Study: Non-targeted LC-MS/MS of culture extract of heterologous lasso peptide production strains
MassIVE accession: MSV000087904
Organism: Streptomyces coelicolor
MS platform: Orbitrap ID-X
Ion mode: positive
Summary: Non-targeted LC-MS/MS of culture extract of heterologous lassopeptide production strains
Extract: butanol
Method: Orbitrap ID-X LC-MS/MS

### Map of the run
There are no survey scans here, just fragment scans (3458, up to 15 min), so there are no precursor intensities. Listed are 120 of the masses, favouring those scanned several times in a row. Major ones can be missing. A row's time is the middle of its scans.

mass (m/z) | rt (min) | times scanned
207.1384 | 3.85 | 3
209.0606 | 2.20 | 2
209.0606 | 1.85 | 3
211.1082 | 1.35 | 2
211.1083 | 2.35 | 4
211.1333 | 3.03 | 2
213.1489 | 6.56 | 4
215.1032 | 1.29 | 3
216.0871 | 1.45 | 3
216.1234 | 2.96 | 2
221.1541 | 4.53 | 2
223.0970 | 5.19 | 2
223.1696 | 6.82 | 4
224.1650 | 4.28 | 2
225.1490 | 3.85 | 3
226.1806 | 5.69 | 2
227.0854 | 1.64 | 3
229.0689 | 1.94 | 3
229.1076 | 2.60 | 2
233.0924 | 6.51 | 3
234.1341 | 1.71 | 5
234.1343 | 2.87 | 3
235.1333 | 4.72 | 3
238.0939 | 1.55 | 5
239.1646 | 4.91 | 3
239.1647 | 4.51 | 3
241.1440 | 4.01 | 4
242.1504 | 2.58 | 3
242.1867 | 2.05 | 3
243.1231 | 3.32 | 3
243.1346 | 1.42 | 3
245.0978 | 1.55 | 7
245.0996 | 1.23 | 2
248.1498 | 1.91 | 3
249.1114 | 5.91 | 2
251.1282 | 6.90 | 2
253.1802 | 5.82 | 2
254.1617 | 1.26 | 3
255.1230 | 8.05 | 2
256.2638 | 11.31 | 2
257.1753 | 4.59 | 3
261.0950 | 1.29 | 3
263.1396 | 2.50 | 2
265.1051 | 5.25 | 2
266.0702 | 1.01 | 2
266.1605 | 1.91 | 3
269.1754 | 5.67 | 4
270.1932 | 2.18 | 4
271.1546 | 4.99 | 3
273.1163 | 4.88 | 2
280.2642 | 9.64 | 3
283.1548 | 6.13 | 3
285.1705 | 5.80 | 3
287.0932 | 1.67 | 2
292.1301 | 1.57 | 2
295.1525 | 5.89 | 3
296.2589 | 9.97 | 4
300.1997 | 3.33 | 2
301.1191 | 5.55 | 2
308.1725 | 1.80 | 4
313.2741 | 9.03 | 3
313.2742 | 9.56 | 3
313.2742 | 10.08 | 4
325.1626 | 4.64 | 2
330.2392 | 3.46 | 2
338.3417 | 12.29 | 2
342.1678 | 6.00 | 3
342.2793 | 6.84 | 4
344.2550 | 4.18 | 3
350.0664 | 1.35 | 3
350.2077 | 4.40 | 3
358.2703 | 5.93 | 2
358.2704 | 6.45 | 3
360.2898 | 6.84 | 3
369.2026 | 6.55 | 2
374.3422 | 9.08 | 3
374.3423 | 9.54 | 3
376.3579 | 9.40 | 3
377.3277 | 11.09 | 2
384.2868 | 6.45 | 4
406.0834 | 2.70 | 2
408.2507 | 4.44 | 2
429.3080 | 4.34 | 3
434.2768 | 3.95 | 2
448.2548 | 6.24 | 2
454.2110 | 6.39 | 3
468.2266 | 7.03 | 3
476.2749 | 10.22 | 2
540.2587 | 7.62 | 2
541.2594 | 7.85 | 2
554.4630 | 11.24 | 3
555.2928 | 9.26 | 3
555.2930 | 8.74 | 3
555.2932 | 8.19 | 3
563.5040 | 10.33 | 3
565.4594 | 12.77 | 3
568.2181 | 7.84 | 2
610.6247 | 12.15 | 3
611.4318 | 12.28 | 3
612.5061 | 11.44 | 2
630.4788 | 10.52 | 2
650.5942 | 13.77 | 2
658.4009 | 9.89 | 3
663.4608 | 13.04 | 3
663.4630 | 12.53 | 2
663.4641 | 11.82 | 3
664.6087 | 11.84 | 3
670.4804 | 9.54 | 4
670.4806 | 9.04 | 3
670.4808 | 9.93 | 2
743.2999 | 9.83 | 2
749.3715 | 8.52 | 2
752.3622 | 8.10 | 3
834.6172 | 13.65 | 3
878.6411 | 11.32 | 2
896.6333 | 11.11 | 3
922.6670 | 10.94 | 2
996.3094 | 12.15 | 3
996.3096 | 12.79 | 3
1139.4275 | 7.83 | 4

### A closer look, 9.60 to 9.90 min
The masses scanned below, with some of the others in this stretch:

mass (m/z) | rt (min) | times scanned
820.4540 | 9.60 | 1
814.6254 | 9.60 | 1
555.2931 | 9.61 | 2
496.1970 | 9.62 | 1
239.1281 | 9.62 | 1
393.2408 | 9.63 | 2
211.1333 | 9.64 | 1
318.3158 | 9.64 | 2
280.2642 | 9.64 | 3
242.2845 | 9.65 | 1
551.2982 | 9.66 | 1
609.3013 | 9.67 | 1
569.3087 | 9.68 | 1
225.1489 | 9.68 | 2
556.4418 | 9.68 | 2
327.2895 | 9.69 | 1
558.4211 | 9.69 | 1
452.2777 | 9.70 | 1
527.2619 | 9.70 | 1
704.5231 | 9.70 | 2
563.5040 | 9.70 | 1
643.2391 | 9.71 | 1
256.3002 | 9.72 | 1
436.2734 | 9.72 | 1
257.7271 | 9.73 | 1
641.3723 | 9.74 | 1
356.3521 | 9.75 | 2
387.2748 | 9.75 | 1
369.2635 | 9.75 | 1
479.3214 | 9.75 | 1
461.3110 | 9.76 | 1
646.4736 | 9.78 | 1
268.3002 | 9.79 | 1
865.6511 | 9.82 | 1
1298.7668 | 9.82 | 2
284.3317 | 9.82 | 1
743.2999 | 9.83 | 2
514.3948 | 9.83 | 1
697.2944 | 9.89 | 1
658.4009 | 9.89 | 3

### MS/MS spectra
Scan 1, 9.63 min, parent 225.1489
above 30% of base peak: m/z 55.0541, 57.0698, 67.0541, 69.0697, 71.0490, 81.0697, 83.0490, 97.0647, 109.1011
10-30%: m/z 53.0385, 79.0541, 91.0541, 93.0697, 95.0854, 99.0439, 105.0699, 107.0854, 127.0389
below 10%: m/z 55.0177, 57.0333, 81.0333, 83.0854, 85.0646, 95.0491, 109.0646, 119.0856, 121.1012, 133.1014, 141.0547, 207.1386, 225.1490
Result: C13H21O3+; most likely C13H20O3 as [M+H]+. No structure assigned. (p = 0.84).
Peaks: 225.1490: C13H21O3+ (precursor); 207.1386: C13H19O2+; 141.0547: C7H9O3+; 133.1014: C10H13+; 127.0389: C6H7O3+; 121.1012: C9H13+; 119.0856: C9H11+; 109.1011: C8H13+; 109.0646: C7H9O+; 107.0854: C8H11+; 105.0699: C8H9+; 99.0439: C5H7O2+; 97.0647: C6H9O+; 95.0854: C7H11+; 95.0491: C6H7O+; 93.0697: C7H9+; 91.0541: C7H7+; 85.0646: C5H9O+; 83.0854: C6H11+; 83.0490: C5H7O+; 81.0697: C6H9+; 81.0333: C5H5O+; 79.0541: C6H7+; 71.0490: C4H7O+; 69.0697: C5H9+; 67.0541: C5H7+; 57.0698: C4H9+; 57.0333: C3H5O+; 55.0541: C4H7+; 55.0177: C3H3O+; 53.0385: C4H5+

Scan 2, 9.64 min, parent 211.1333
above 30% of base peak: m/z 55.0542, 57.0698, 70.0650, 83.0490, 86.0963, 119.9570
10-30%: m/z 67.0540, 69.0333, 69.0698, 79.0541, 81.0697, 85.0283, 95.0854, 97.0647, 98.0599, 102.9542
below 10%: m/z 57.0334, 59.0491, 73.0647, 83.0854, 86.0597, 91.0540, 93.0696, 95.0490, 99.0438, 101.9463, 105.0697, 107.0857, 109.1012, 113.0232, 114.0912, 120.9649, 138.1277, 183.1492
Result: Low-mass fragments fit 138.1277 C9H16N+, 109.1012 C8H13+, 99.0438 C5H7O2+, 97.0647 C6H9O+, 95.0854 C7H11+, 95.0490 C6H7O+, 93.0696 C7H9+, 91.0540 C7H7+, 86.0963 C5H12N+, 85.0283 C4H5O2+, 83.0854 C6H11+, 83.0490 C5H7O+, 81.0697 C6H9+, 79.0541 C6H7+, 73.0647 C4H9O+, 69.0698 C5H9+, 69.0333 C4H5O+, 67.0540 C5H7+, 59.0491 C3H7O+, 57.0698 C4H9+, 57.0334 C3H5O+, 55.0542 C4H7+.

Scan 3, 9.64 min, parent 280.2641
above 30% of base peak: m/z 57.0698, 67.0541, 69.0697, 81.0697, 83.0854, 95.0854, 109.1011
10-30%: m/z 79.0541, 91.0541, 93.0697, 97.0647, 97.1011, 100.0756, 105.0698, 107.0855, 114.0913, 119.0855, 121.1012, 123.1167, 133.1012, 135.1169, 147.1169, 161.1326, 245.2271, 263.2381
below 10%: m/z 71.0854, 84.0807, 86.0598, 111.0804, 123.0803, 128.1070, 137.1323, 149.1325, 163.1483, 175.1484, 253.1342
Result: Ion formula C18H34NO+; adduct and structure open. (p = 1.00). Class: Fatty Acyls.
Peaks: 245.2271: C18H29+; 163.1483: C12H19+; 149.1325: C11H17+; 147.1169: C11H15+; 137.1323: C10H17+; 135.1169: C10H15+; 133.1012: C10H13+; 128.1070: C7H14NO+; 123.1167: C9H15+; 123.0803: C8H11O+; 121.1012: C9H13+; 119.0855: C9H11+; 114.0913: C6H12NO+; 111.0804: C7H11O+; 109.1011: C8H13+; 107.0855: C8H11+; 105.0698: C8H9+; 100.0756: C5H10NO+; 97.1011: C7H13+; 97.0647: C6H9O+; 95.0854: C7H11+; 93.0697: C7H9+; 91.0541: C7H7+; 86.0598: C4H8NO+; 84.0807: C5H10N+; 83.0854: C6H11+; 81.0697: C6H9+; 79.0541: C6H7+; 71.0854: C5H11+; 69.0697: C5H9+; 67.0541: C5H7+; 57.0698: C4H9+

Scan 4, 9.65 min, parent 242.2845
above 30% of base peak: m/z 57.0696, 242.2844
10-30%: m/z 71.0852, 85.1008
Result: Ion formula C16H36N+; adduct and structure open. (p = 1.00).
Peaks: 242.2844: C16H36N+ (precursor); 85.1008: C6H13+; 71.0852: C5H11+; 57.0696: C4H9+

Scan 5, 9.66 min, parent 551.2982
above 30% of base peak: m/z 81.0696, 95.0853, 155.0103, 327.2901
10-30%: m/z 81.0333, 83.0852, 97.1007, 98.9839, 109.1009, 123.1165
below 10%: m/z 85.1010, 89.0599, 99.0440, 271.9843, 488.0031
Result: A weak lead: LPI 17:0, C26H51O12P, [M+H-2H2O]+. (p = 0.69).
Peaks: 327.2901: C20H39O3+; 155.0103: C3H8O5P+; 123.1165: C9H15+; 109.1009: C8H13+; 99.0440: C5H7O2+; 98.9839: H4O4P+; 97.1007: C7H13+; 95.0853: C7H11+; 89.0599: C4H9O2+; 85.1010: C6H13+; 83.0852: C6H11+; 81.0696: C6H9+; 81.0333: C5H5O+

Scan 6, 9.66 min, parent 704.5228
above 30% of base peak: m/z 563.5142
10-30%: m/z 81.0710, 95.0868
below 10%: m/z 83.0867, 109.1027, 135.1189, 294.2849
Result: Ion formula C38H75NO8P+; adduct and structure open. (p = 0.91).
Peaks: 563.5142: C33H72O4P+

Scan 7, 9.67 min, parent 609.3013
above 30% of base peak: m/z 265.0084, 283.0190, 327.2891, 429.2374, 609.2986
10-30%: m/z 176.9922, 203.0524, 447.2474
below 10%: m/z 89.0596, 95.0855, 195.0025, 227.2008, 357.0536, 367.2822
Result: C26H51NaO12P+; most likely C26H51O12P as [M+Na]+. No structure assigned. (p = 0.97).
Peaks: 609.2986: C26H51NaO12P+ (precursor); 447.2474: C20H41NaO7P+; 429.2374: C20H39NaO6P+; 367.2822: C20H40NaO4+; 327.2891: C20H39O3+; 283.0190: C6H13NaO9P+; 265.0084: C6H11NaO8P+; 227.2008: C14H27O2+; 203.0524: C6H12NaO6+; 195.0025: C3H9NaO6P+; 176.9922: C3H7NaO5P+; 95.0855: C7H11+; 89.0596: C4H9O2+

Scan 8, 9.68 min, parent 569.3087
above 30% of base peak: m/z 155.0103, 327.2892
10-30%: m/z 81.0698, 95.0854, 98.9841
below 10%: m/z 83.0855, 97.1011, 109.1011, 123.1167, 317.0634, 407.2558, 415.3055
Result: Elutes with scan 5, and together they fit one molecule, C26H51O12P, as [M+H-2H2O]+ there and [M+H-H2O]+ here. Probably LPI 17:0, C26H51O12P, as [M+H-H2O]+. (p = 0.80).
Peaks: 415.3055: C23H43O6+; 407.2558: C20H40O6P+; 327.2892: C20H39O3+; 317.0634: C9H18O10P+; 155.0103: C3H8O5P+; 123.1167: C9H15+; 109.1011: C8H13+; 98.9841: H4O4P+; 97.1011: C7H13+; 95.0854: C7H11+; 83.0855: C6H11+; 81.0698: C6H9+

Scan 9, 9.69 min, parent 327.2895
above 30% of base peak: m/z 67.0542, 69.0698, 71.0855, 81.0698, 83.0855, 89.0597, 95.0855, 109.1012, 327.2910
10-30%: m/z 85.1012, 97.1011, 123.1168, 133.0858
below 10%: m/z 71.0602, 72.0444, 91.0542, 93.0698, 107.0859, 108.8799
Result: Ion formula C20H39O3+; adduct and structure open. (p = 1.00).
Peaks: 327.2910: C20H39O3+ (precursor); 123.1168: C9H15+; 109.1012: C8H13+; 107.0859: C8H11+; 97.1011: C7H13+; 95.0855: C7H11+; 93.0698: C7H9+; 91.0542: C7H7+; 85.1012: C6H13+; 83.0855: C6H11+; 81.0698: C6H9+; 71.0855: C5H11+; 69.0698: C5H9+; 67.0542: C5H7+

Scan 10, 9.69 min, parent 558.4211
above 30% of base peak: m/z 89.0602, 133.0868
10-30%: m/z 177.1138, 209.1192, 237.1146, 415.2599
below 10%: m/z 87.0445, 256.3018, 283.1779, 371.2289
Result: Best ion formula, uncertain: C27H60NO10+. This ion alone may not settle the call. (p = 0.76).
Peaks: 371.2289: C16H35O9+; 209.1192: C15H15N+•; 177.1138: C11H15NO+•; 133.0868: C6H13O3+; 89.0602: C4H9O2+; 87.0445: C4H7O2+

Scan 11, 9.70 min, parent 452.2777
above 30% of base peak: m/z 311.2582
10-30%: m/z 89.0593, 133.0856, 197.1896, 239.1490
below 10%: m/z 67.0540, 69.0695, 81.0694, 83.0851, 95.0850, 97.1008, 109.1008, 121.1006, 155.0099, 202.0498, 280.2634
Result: Fragments are those of a lysophosphatidylethanolamine. Mass fits LPE 16:1, C21H42NO7P, as [M+H]+.
Peaks: 311.2582: C19H35O3+; 280.2634: C18H34NO+; 197.1896: C13H25O+; 155.0099: C3H8O5P+; 133.0856: C6H13O3+; 121.1006: C9H13+; 109.1008: C8H13+; 97.1008: C7H13+; 95.0850: C7H11+; 89.0593: C4H9O2+; 83.0851: C6H11+; 81.0694: C6H9+; 69.0695: C5H9+; 67.0540: C5H7+

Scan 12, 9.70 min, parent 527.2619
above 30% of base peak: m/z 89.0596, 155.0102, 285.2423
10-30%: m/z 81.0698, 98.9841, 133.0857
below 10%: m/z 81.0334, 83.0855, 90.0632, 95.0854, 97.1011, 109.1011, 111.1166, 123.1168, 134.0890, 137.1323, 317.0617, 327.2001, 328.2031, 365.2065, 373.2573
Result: A weak lead: LPI 14:0, C23H45O12P, [M+H-H2O]+. (p = 0.66).
Peaks: 373.2573: C20H37O6+; 327.2001: C14H31O8+; 317.0617: C9H18O10P+; 285.2423: C17H33O3+; 155.0102: C3H8O5P+; 137.1323: C10H17+; 133.0857: C6H13O3+; 123.1168: C9H15+; 111.1166: C8H15+; 109.1011: C8H13+; 98.9841: H4O4P+; 97.1011: C7H13+; 95.0854: C7H11+; 89.0596: C4H9O2+; 83.0855: C6H11+; 81.0698: C6H9+; 81.0334: C5H5O+

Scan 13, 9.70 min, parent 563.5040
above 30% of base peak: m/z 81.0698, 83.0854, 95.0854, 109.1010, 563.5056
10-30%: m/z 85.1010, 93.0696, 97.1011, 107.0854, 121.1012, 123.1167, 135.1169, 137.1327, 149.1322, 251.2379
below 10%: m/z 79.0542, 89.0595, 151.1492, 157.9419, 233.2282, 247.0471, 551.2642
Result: C36H67O4+; most likely C36H68O5 as [M+H-H2O]+. No structure assigned. (p = 0.92).
Peaks: 563.5056: C36H67O4+ (precursor); 251.2379: C17H31O+; 149.1322: C11H17+; 137.1327: C10H17+; 135.1169: C10H15+; 123.1167: C9H15+; 121.1012: C9H13+; 109.1010: C8H13+; 107.0854: C8H11+; 97.1011: C7H13+; 95.0854: C7H11+; 93.0696: C7H9+; 85.1010: C6H13+; 83.0854: C6H11+; 81.0698: C6H9+; 79.0542: C6H7+

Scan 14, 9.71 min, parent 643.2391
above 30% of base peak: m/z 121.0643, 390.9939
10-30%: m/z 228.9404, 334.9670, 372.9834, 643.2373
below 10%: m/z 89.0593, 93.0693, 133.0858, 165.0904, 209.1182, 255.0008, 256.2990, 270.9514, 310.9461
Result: Best ion formula, uncertain: C33H39O13+. The call may need more than this one scan. (p = 0.61).
Peaks: 643.2373: C33H39O13+ (precursor); 165.0904: C10H13O2+; 133.0858: C6H13O3+; 121.0643: C8H9O+; 93.0693: C7H9+; 89.0593: C4H9O2+

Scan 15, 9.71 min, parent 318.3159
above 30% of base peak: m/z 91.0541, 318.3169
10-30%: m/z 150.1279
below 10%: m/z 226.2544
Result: Ion formula C22H40N+; adduct and structure open. (p = 1.00).
Peaks: 318.3169: C22H40N+ (precursor); 150.1279: C10H16N+; 91.0541: C7H7+
Chance of each structure for C22H40N [M]+: Benzalkonium, CCCCCCCCCCCCC[N+](C)(C)Cc1ccccc1 (0.20); CCCCCCCCCCC(C)[N+](C)(CC)Cc1ccccc1 (in silico) (0.06); none of these (0.74)

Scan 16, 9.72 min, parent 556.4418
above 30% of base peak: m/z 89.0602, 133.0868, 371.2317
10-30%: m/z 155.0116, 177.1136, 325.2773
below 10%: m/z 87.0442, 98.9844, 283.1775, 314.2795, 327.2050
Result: Tentatively Octaethylene glycol monododecyl ether, CCCCCCCCCCCCOCCOCCOCCOCCOCCOCCOCCOCCO or a related isomer (C28H58O9, [M+NH4]+). This scan alone may not settle the call. (p = 0.66).
Peaks: 133.0868: C6H13O3+; 89.0602: C4H9O2+; 87.0442: C4H7O2+

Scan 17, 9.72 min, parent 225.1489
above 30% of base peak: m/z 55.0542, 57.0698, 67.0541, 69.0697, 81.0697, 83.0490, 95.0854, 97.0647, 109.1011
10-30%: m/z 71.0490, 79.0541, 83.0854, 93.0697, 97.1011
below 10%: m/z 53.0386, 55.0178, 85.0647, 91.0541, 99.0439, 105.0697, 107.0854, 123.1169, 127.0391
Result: Ion formula C13H21O3+; adduct and structure open. (p = 1.00).
Peaks: 127.0391: C6H7O3+; 123.1169: C9H15+; 109.1011: C8H13+; 107.0854: C8H11+; 105.0697: C8H9+; 99.0439: C5H7O2+; 97.1011: C7H13+; 97.0647: C6H9O+; 95.0854: C7H11+; 93.0697: C7H9+; 91.0541: C7H7+; 85.0647: C5H9O+; 83.0854: C6H11+; 83.0490: C5H7O+; 81.0697: C6H9+; 79.0541: C6H7+; 71.0490: C4H7O+; 69.0697: C5H9+; 67.0541: C5H7+; 57.0698: C4H9+; 55.0542: C4H7+; 55.0178: C3H3O+; 53.0386: C4H5+

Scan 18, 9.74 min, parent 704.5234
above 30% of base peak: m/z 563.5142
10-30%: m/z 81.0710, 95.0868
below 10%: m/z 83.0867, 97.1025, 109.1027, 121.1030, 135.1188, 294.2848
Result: Ion formula C38H75NO8P+; adduct and structure open. (p = 0.91).
Peaks: 563.5142: C33H72O4P+

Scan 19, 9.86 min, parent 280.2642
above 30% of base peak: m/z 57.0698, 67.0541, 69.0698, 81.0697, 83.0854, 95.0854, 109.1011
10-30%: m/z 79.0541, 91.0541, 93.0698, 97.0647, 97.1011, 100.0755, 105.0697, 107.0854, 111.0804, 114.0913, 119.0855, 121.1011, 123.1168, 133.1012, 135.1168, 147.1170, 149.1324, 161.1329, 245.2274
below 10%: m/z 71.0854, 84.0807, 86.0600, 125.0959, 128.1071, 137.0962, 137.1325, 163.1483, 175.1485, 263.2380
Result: Ion formula C18H34NO+; adduct and structure open. (p = 1.00).
Peaks: 263.2380: C18H31O+; 163.1483: C12H19+; 149.1324: C11H17+; 147.1170: C11H15+; 137.1325: C10H17+; 137.0962: C9H13O+; 135.1168: C10H15+; 133.1012: C10H13+; 128.1071: C7H14NO+; 125.0959: C8H13O+; 123.1168: C9H15+; 121.1011: C9H13+; 119.0855: C9H11+; 114.0913: C6H12NO+; 111.0804: C7H11O+; 109.1011: C8H13+; 107.0854: C8H11+; 105.0697: C8H9+; 100.0755: C5H10NO+; 97.1011: C7H13+; 97.0647: C6H9O+; 95.0854: C7H11+; 93.0698: C7H9+; 91.0541: C7H7+; 86.0600: C4H8NO+; 84.0807: C5H10N+; 83.0854: C6H11+; 81.0697: C6H9+; 79.0541: C6H7+; 71.0854: C5H11+; 69.0698: C5H9+; 67.0541: C5H7+; 57.0698: C4H9+

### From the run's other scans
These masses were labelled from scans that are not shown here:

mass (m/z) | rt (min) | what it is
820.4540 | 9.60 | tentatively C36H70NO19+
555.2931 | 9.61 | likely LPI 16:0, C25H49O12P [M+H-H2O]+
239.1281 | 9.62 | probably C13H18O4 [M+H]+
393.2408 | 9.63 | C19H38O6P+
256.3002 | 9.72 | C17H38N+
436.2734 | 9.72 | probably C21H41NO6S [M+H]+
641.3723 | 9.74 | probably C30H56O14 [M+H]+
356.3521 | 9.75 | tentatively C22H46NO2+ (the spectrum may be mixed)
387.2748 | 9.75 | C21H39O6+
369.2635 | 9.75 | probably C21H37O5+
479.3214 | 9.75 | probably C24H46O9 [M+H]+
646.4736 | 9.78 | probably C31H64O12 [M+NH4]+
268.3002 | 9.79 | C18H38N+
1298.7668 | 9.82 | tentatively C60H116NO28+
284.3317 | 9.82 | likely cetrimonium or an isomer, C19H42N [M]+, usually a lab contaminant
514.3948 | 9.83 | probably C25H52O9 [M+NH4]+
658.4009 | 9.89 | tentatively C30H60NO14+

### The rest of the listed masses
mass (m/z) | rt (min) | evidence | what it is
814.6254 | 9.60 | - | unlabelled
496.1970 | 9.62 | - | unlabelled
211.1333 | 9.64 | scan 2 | unlabelled
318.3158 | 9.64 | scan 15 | C22H40N+
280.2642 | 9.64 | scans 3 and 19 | C18H34NO+
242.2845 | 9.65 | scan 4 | C16H36N+
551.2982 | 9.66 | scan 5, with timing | probably [M+H-2H2O]+ of the molecule that gives 569.3087 (likely LPI 17:0)
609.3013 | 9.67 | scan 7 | probably C26H51O12P [M+Na]+
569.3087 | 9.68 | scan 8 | likely LPI 17:0, C26H51O12P [M+H-H2O]+
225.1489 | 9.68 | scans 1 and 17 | probably C13H20O3 [M+H]+
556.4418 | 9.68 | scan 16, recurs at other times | tentatively Octaethylene glycol monododecyl ether or an isomer, C28H58O9 [M+NH4]+, usually a lab contaminant (perhaps background, or a peak's tail)
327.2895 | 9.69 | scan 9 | C20H39O3+
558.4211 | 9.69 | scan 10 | tentatively C27H60NO10+
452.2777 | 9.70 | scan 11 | LPE 16:1, C21H42NO7P [M+H]+
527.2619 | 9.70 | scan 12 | tentatively LPI 14:0, C23H45O12P [M+H-H2O]+
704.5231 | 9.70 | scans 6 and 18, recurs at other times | C38H75NO8P+ (perhaps background, or a peak's tail)
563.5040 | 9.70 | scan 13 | probably C36H68O5 [M+H-H2O]+
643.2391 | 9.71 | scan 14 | tentatively C33H39O13+
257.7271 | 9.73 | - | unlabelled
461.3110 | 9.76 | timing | probably [M+H-H2O]+ of the molecule that gives 479.3214 (C24H46O9)
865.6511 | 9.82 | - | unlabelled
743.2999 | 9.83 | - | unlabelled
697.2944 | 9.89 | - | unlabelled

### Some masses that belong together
- At 9.68 min, 2 masses probably come from one molecule, likely LPI 17:0 (C26H51O12P): 569.3087 [M+H-H2O]+ and 551.2982 [M+H-2H2O]+.
- At 9.75 min, 2 masses probably come from one molecule, C24H46O9: 479.3214 [M+H]+ and 461.3110 [M+H-H2O]+.